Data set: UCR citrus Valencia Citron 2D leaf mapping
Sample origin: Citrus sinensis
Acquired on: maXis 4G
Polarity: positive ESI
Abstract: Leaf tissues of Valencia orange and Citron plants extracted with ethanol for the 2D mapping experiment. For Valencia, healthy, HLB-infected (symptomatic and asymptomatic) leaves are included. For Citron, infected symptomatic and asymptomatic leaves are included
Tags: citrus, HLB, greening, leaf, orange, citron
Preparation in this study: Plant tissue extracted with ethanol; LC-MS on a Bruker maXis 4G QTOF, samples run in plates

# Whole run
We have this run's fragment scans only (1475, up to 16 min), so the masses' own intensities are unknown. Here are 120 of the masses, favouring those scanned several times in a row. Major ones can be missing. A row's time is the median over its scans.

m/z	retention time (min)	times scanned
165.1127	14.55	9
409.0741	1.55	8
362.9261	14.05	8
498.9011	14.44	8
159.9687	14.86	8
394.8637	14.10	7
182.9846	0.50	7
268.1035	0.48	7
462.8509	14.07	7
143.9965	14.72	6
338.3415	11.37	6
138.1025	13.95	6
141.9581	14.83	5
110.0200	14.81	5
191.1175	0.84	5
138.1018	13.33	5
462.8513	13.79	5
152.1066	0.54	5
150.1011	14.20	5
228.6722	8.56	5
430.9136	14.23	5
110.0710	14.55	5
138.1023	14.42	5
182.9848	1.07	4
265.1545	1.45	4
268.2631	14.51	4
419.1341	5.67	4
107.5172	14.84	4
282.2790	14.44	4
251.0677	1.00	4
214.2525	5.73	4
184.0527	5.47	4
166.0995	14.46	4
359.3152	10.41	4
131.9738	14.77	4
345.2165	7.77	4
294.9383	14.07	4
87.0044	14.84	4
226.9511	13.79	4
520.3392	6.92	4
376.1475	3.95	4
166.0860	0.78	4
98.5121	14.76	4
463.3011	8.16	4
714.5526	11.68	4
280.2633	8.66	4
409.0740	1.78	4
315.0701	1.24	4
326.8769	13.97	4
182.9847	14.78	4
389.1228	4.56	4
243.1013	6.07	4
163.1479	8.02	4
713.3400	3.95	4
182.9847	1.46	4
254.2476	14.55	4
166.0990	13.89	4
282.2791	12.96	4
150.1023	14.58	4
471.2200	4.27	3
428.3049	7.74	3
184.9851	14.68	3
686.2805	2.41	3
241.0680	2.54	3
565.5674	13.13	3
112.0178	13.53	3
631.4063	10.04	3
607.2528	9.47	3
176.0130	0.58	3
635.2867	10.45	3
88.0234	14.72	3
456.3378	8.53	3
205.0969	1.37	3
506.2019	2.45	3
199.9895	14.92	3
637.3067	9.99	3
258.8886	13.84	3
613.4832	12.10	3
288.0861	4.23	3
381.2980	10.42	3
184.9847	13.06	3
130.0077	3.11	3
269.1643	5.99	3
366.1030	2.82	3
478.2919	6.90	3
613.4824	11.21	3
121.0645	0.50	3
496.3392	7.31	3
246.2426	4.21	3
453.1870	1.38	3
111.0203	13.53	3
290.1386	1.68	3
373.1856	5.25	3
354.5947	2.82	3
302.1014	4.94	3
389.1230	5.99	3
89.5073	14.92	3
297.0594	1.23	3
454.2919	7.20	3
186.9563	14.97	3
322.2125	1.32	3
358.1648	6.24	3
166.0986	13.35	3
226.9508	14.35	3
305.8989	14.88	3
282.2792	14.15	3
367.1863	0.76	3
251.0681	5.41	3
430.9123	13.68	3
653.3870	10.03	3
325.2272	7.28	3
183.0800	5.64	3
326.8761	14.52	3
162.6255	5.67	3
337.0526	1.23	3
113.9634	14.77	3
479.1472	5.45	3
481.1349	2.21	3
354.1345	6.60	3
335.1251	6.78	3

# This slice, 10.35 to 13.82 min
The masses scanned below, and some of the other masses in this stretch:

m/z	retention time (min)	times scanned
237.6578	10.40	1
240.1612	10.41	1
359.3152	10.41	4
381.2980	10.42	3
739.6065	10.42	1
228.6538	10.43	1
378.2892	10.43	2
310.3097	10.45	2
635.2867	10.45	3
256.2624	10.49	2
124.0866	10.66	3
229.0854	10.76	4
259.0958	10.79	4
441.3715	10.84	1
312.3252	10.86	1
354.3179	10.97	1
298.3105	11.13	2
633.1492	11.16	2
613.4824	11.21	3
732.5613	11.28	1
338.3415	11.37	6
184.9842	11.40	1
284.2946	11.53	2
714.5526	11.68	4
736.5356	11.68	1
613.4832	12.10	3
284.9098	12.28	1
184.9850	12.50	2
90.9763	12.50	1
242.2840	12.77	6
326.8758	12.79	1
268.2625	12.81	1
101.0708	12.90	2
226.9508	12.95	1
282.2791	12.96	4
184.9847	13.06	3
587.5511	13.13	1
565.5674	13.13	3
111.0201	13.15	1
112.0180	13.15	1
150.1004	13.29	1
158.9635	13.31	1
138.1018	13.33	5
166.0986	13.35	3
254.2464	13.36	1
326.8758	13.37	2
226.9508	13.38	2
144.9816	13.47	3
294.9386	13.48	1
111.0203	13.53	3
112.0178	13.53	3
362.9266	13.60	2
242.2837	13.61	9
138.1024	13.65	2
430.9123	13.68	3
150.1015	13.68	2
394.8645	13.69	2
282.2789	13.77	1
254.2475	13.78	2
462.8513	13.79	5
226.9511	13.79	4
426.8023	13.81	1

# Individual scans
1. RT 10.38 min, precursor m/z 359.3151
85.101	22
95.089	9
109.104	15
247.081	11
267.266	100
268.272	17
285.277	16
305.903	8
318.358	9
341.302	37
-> Assigned product ions: 341.302 C21H41O3+, 285.277 C18H37O2+, 267.266 C18H35O+, 85.101 C6H13+. Likely formula C21H42O4 ([M+H]+, ion C21H43O4+).

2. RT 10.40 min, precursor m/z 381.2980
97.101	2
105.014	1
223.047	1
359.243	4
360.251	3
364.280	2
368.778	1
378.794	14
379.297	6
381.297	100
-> Comes out with scan 1, and together they fit one molecule, C21H42O4, as [M+H]+ there and [M+Na]+ here. The ion is then C21H42NaO4+.

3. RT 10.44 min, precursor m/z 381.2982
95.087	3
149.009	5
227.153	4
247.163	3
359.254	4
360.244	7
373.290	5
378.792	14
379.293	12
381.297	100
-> Comes out with scan 1, and together they fit one molecule, C21H42O4, as [M+H]+ there and [M+Na]+ here. The ion is then C21H42NaO4+.

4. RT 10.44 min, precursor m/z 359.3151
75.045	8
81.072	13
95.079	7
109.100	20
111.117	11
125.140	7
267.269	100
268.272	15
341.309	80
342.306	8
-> Fragments: 267.269 C18H35O+, 111.117 C8H15+, 75.045 C3H7O2+. Likely formula C21H42O4 ([M+H]+, ion C21H43O4+).

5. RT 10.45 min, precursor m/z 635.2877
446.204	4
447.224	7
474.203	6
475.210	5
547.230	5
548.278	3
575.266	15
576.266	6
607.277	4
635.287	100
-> Precursor loses C2H4O2 to 575.266. Likely formula C37H38N4O6 ([M+H]+, ion C37H39N4O6+). A better scan would help confirm this.

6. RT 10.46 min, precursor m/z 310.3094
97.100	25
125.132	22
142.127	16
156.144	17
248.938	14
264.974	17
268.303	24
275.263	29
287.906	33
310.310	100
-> Tentative composition C20H40NO+. A better scan would help confirm this.

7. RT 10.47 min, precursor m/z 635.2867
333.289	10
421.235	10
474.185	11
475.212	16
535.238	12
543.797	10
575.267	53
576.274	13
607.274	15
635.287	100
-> Precursor loses C2H4O2 to 575.267. Likely formula C37H38N4O6 ([M+H]+, ion C37H39N4O6+). A better scan would help confirm this.

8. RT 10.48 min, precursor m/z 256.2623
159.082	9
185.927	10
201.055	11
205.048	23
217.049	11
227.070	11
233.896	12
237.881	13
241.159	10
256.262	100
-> Tentative composition C16H34NO+. A better scan would help confirm this.

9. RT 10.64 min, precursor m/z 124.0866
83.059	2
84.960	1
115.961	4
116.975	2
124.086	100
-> Ion formula C6H10N3+; adduct and structure open. A better scan would help confirm this.

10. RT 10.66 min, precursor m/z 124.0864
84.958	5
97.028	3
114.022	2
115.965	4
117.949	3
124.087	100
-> Tentative composition C6H10N3+. A better scan would help confirm this.

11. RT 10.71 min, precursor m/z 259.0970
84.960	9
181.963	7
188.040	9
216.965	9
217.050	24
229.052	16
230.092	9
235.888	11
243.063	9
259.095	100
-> Precursor loses C3H6 to 217.050. Peaks explained: 243.063 C14H11O4+, 217.050 C12H9O4+. Tentative composition C15H15O4+.

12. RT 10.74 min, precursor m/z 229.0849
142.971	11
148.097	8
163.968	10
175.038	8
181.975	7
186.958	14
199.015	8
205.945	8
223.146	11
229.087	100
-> Ion formula C14H13O3+; adduct and structure open. A better scan would help confirm this.

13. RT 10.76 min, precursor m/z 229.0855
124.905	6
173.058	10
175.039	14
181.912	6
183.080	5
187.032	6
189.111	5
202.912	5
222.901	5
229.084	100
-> Precursor loses CH2O2 to 183.080. Tentative composition C14H13O3+.

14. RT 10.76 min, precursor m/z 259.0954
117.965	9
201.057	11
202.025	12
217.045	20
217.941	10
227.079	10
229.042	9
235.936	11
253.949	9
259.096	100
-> Ion formula C15H15O4+; adduct and structure open. A better scan would help confirm this.

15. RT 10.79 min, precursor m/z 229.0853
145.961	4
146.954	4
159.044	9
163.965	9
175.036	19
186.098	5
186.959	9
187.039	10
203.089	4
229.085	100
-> Precursor loses C3H6 to 187.039. Ion formula C14H13O3+; adduct and structure open. A better scan would help confirm this.

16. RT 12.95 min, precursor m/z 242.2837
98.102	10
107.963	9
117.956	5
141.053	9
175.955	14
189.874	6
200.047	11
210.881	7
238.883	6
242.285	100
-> Tentative composition C16H36N+.

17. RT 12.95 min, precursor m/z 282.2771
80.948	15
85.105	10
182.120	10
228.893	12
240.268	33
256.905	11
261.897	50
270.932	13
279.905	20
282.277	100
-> Precursor loses C2H2O to 240.268. Tentative composition C18H36NO+. A better scan would help confirm this.

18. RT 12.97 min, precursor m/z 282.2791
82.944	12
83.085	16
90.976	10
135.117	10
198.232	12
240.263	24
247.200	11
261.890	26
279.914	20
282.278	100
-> Fragment formulas: 135.117 C10H15+, 83.085 C6H11+. Tentative composition C18H36NO+.

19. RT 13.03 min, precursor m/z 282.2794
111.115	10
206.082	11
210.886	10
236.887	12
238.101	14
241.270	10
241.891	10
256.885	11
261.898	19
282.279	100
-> Tentative composition C18H36NO+. A better scan would help confirm this.

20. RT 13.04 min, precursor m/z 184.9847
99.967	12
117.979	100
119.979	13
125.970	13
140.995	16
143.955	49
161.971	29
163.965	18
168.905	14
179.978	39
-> Reads as inorganic or metal-containing ion.

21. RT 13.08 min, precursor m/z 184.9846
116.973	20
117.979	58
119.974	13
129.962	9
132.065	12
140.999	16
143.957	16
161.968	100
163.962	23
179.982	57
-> Reads as inorganic or metal-containing ion.

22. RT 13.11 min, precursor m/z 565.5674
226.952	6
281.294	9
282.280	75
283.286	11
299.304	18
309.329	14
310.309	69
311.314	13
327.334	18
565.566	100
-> Fragments: 327.334 C20H43N2O+, 310.309 C20H40NO+, 299.304 C18H39N2O+, 282.280 C18H36NO+. Likely N-[2-(hexadecanoylamino)ethyl]octadecanamide, CCCCCCCCCCCCCCCCCC(=O)NCCNC(=O)CCCCCCCCCCCCCCC or a close isomer (C36H72N2O2, [M+H]+).

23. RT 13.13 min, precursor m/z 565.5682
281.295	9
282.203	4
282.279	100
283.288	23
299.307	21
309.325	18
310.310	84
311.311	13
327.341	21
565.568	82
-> Assigned ions: 310.310 C20H40NO+, 309.325 C20H41N2+, 299.307 C18H39N2O+, 282.279 C18H36NO+. Likely N-[2-(hexadecanoylamino)ethyl]octadecanamide, CCCCCCCCCCCCCCCCCC(=O)NCCNC(=O)CCCCCCCCCCCCCCC or a close isomer (C36H72N2O2, [M+H]+).

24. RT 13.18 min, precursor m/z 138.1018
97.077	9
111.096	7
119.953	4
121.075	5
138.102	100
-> Precursor loses NH3 to 121.075. Ion formula C7H12N3+; adduct and structure open. A better scan would help confirm this.

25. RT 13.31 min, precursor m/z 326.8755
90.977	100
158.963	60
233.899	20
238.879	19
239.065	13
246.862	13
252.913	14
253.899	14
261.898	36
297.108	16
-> Reads as inorganic or metal-containing ion. A better scan would help confirm this.

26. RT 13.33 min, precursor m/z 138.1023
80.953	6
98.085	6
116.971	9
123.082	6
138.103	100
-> Tentative composition C7H12N3+.

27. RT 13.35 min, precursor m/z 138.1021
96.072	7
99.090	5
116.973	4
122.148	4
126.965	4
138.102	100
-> Tentative composition C7H12N3+.

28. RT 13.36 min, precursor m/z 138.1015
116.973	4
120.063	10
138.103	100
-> Tentative composition C7H12N3+.

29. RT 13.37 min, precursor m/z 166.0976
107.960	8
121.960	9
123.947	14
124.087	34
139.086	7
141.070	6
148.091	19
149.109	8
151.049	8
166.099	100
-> Precursor loses HCN to 139.086, C2H2O to 124.087.

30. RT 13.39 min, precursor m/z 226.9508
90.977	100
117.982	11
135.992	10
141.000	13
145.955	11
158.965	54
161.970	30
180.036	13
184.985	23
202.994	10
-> Reads as salt cluster ion.

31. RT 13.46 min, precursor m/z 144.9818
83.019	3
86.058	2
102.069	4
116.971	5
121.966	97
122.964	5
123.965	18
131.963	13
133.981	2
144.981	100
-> Reads as inorganic or metal-containing ion.

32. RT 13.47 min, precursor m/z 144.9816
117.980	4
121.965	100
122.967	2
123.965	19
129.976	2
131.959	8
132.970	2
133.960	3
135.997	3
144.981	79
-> Reads as inorganic or metal-containing ion.

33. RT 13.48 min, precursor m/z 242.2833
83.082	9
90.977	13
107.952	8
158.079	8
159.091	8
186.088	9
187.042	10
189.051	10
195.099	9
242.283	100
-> Ion formula C16H36N+; adduct and structure open. A better scan would help confirm this.

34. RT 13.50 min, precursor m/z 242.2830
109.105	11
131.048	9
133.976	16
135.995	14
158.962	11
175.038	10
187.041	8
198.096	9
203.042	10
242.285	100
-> Ion formula C16H36N+; adduct and structure open. A better scan would help confirm this.

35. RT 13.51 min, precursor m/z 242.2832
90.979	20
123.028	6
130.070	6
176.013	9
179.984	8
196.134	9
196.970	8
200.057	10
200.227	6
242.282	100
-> Ion formula C16H36N+; adduct and structure open. A better scan would help confirm this.

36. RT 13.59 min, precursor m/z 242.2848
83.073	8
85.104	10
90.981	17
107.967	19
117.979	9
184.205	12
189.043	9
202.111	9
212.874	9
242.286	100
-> Tentative composition C16H36N+. A better scan would help confirm this.

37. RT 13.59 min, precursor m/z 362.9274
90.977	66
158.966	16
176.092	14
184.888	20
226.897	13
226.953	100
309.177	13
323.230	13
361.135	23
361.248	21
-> Reads as salt cluster ion. A better scan would help confirm this.

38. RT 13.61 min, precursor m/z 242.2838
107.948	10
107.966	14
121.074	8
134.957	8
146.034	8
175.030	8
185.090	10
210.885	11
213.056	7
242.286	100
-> Tentative composition C16H36N+.

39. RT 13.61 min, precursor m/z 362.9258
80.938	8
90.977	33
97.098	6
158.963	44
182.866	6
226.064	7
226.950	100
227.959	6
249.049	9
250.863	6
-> Reads as salt cluster ion.

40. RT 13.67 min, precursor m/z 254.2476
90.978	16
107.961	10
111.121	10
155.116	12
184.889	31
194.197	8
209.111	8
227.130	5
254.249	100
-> Tentative composition C16H32NO+. A better scan would help confirm this.

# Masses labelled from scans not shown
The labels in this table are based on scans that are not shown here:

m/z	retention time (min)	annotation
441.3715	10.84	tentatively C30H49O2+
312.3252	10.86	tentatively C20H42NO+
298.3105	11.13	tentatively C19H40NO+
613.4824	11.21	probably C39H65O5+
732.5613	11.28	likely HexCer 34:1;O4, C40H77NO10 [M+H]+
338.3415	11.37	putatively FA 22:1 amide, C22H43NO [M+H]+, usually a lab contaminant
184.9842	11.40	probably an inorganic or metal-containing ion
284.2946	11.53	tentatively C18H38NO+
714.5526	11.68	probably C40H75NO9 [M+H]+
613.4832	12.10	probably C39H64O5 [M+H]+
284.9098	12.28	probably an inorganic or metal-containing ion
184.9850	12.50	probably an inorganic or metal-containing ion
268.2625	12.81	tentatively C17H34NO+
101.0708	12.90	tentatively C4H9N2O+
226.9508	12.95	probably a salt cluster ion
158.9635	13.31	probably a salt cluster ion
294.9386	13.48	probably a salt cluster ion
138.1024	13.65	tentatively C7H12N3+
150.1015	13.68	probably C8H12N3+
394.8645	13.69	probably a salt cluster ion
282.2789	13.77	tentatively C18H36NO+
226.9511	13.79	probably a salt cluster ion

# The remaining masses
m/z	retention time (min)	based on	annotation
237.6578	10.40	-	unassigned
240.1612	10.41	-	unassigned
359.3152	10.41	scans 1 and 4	probably C21H42O4 [M+H]+
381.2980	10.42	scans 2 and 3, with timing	probably [M+Na]+ of the molecule that gives 359.3152 (C21H42O4)
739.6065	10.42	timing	probably [2M+Na]+ of the molecule that gives 359.3152 (C21H42O4)
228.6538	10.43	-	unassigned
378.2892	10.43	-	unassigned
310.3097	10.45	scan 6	tentatively C20H40NO+
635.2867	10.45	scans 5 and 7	probably C37H38N4O6 [M+H]+
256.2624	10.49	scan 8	tentatively C16H34NO+
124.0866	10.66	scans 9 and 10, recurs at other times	probably C6H10N3+ (perhaps background, or a peak's tail)
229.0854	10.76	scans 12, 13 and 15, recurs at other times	probably C14H13O3+ (perhaps background, or a peak's tail)
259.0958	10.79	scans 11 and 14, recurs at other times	tentatively C15H15O4+ (perhaps background, or a peak's tail)
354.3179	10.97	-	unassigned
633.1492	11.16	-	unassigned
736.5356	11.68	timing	probably [M+Na]+ of the molecule that gives 714.5526 (C40H75NO9)
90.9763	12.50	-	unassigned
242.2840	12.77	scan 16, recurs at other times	tentatively C16H36N+ (perhaps background, or a peak's tail)
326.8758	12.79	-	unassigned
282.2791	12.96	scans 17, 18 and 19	tentatively C18H36NO+
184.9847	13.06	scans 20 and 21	probably an inorganic or metal-containing ion
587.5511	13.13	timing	probably [M+Na]+ of the molecule that gives 565.5674 (likely N-[2-(hexadecanoylamino)ethyl]octadecanamide or an isomer), usually a lab contaminant
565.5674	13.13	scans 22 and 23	likely N-[2-(hexadecanoylamino)ethyl]octadecanamide or an isomer, C36H72N2O2 [M+H]+, usually a lab contaminant
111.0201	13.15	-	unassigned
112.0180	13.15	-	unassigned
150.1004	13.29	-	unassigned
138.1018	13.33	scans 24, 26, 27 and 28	probably C7H12N3+
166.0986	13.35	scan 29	unassigned
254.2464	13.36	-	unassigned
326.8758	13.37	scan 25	probably an inorganic or metal-containing ion
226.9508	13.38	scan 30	probably a salt cluster ion
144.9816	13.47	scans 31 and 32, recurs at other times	probably an inorganic or metal-containing ion (perhaps background, or a peak's tail)
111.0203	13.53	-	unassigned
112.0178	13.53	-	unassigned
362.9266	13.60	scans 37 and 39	probably a salt cluster ion
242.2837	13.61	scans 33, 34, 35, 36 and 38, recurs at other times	probably C16H36N+ (perhaps background, or a peak's tail)
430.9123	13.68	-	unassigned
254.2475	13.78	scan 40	tentatively C16H32NO+
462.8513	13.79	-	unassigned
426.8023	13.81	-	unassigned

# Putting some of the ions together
- At 10.41 min, 3 masses probably come from one molecule, C21H42O4: 359.3152 [M+H]+, 381.2980 [M+Na]+ and 739.6065 [2M+Na]+.
- At 11.68 min, 2 masses probably come from one molecule, C40H75NO9: 714.5526 [M+H]+ and 736.5356 [M+Na]+.
- At 13.13 min, 2 masses probably come from one molecule, likely N-[2-(hexadecanoylamino)ethyl]octadecanamide or an isomer (C36H72N2O2), usually a lab contaminant: 565.5674 [M+H]+ and 587.5511 [M+Na]+.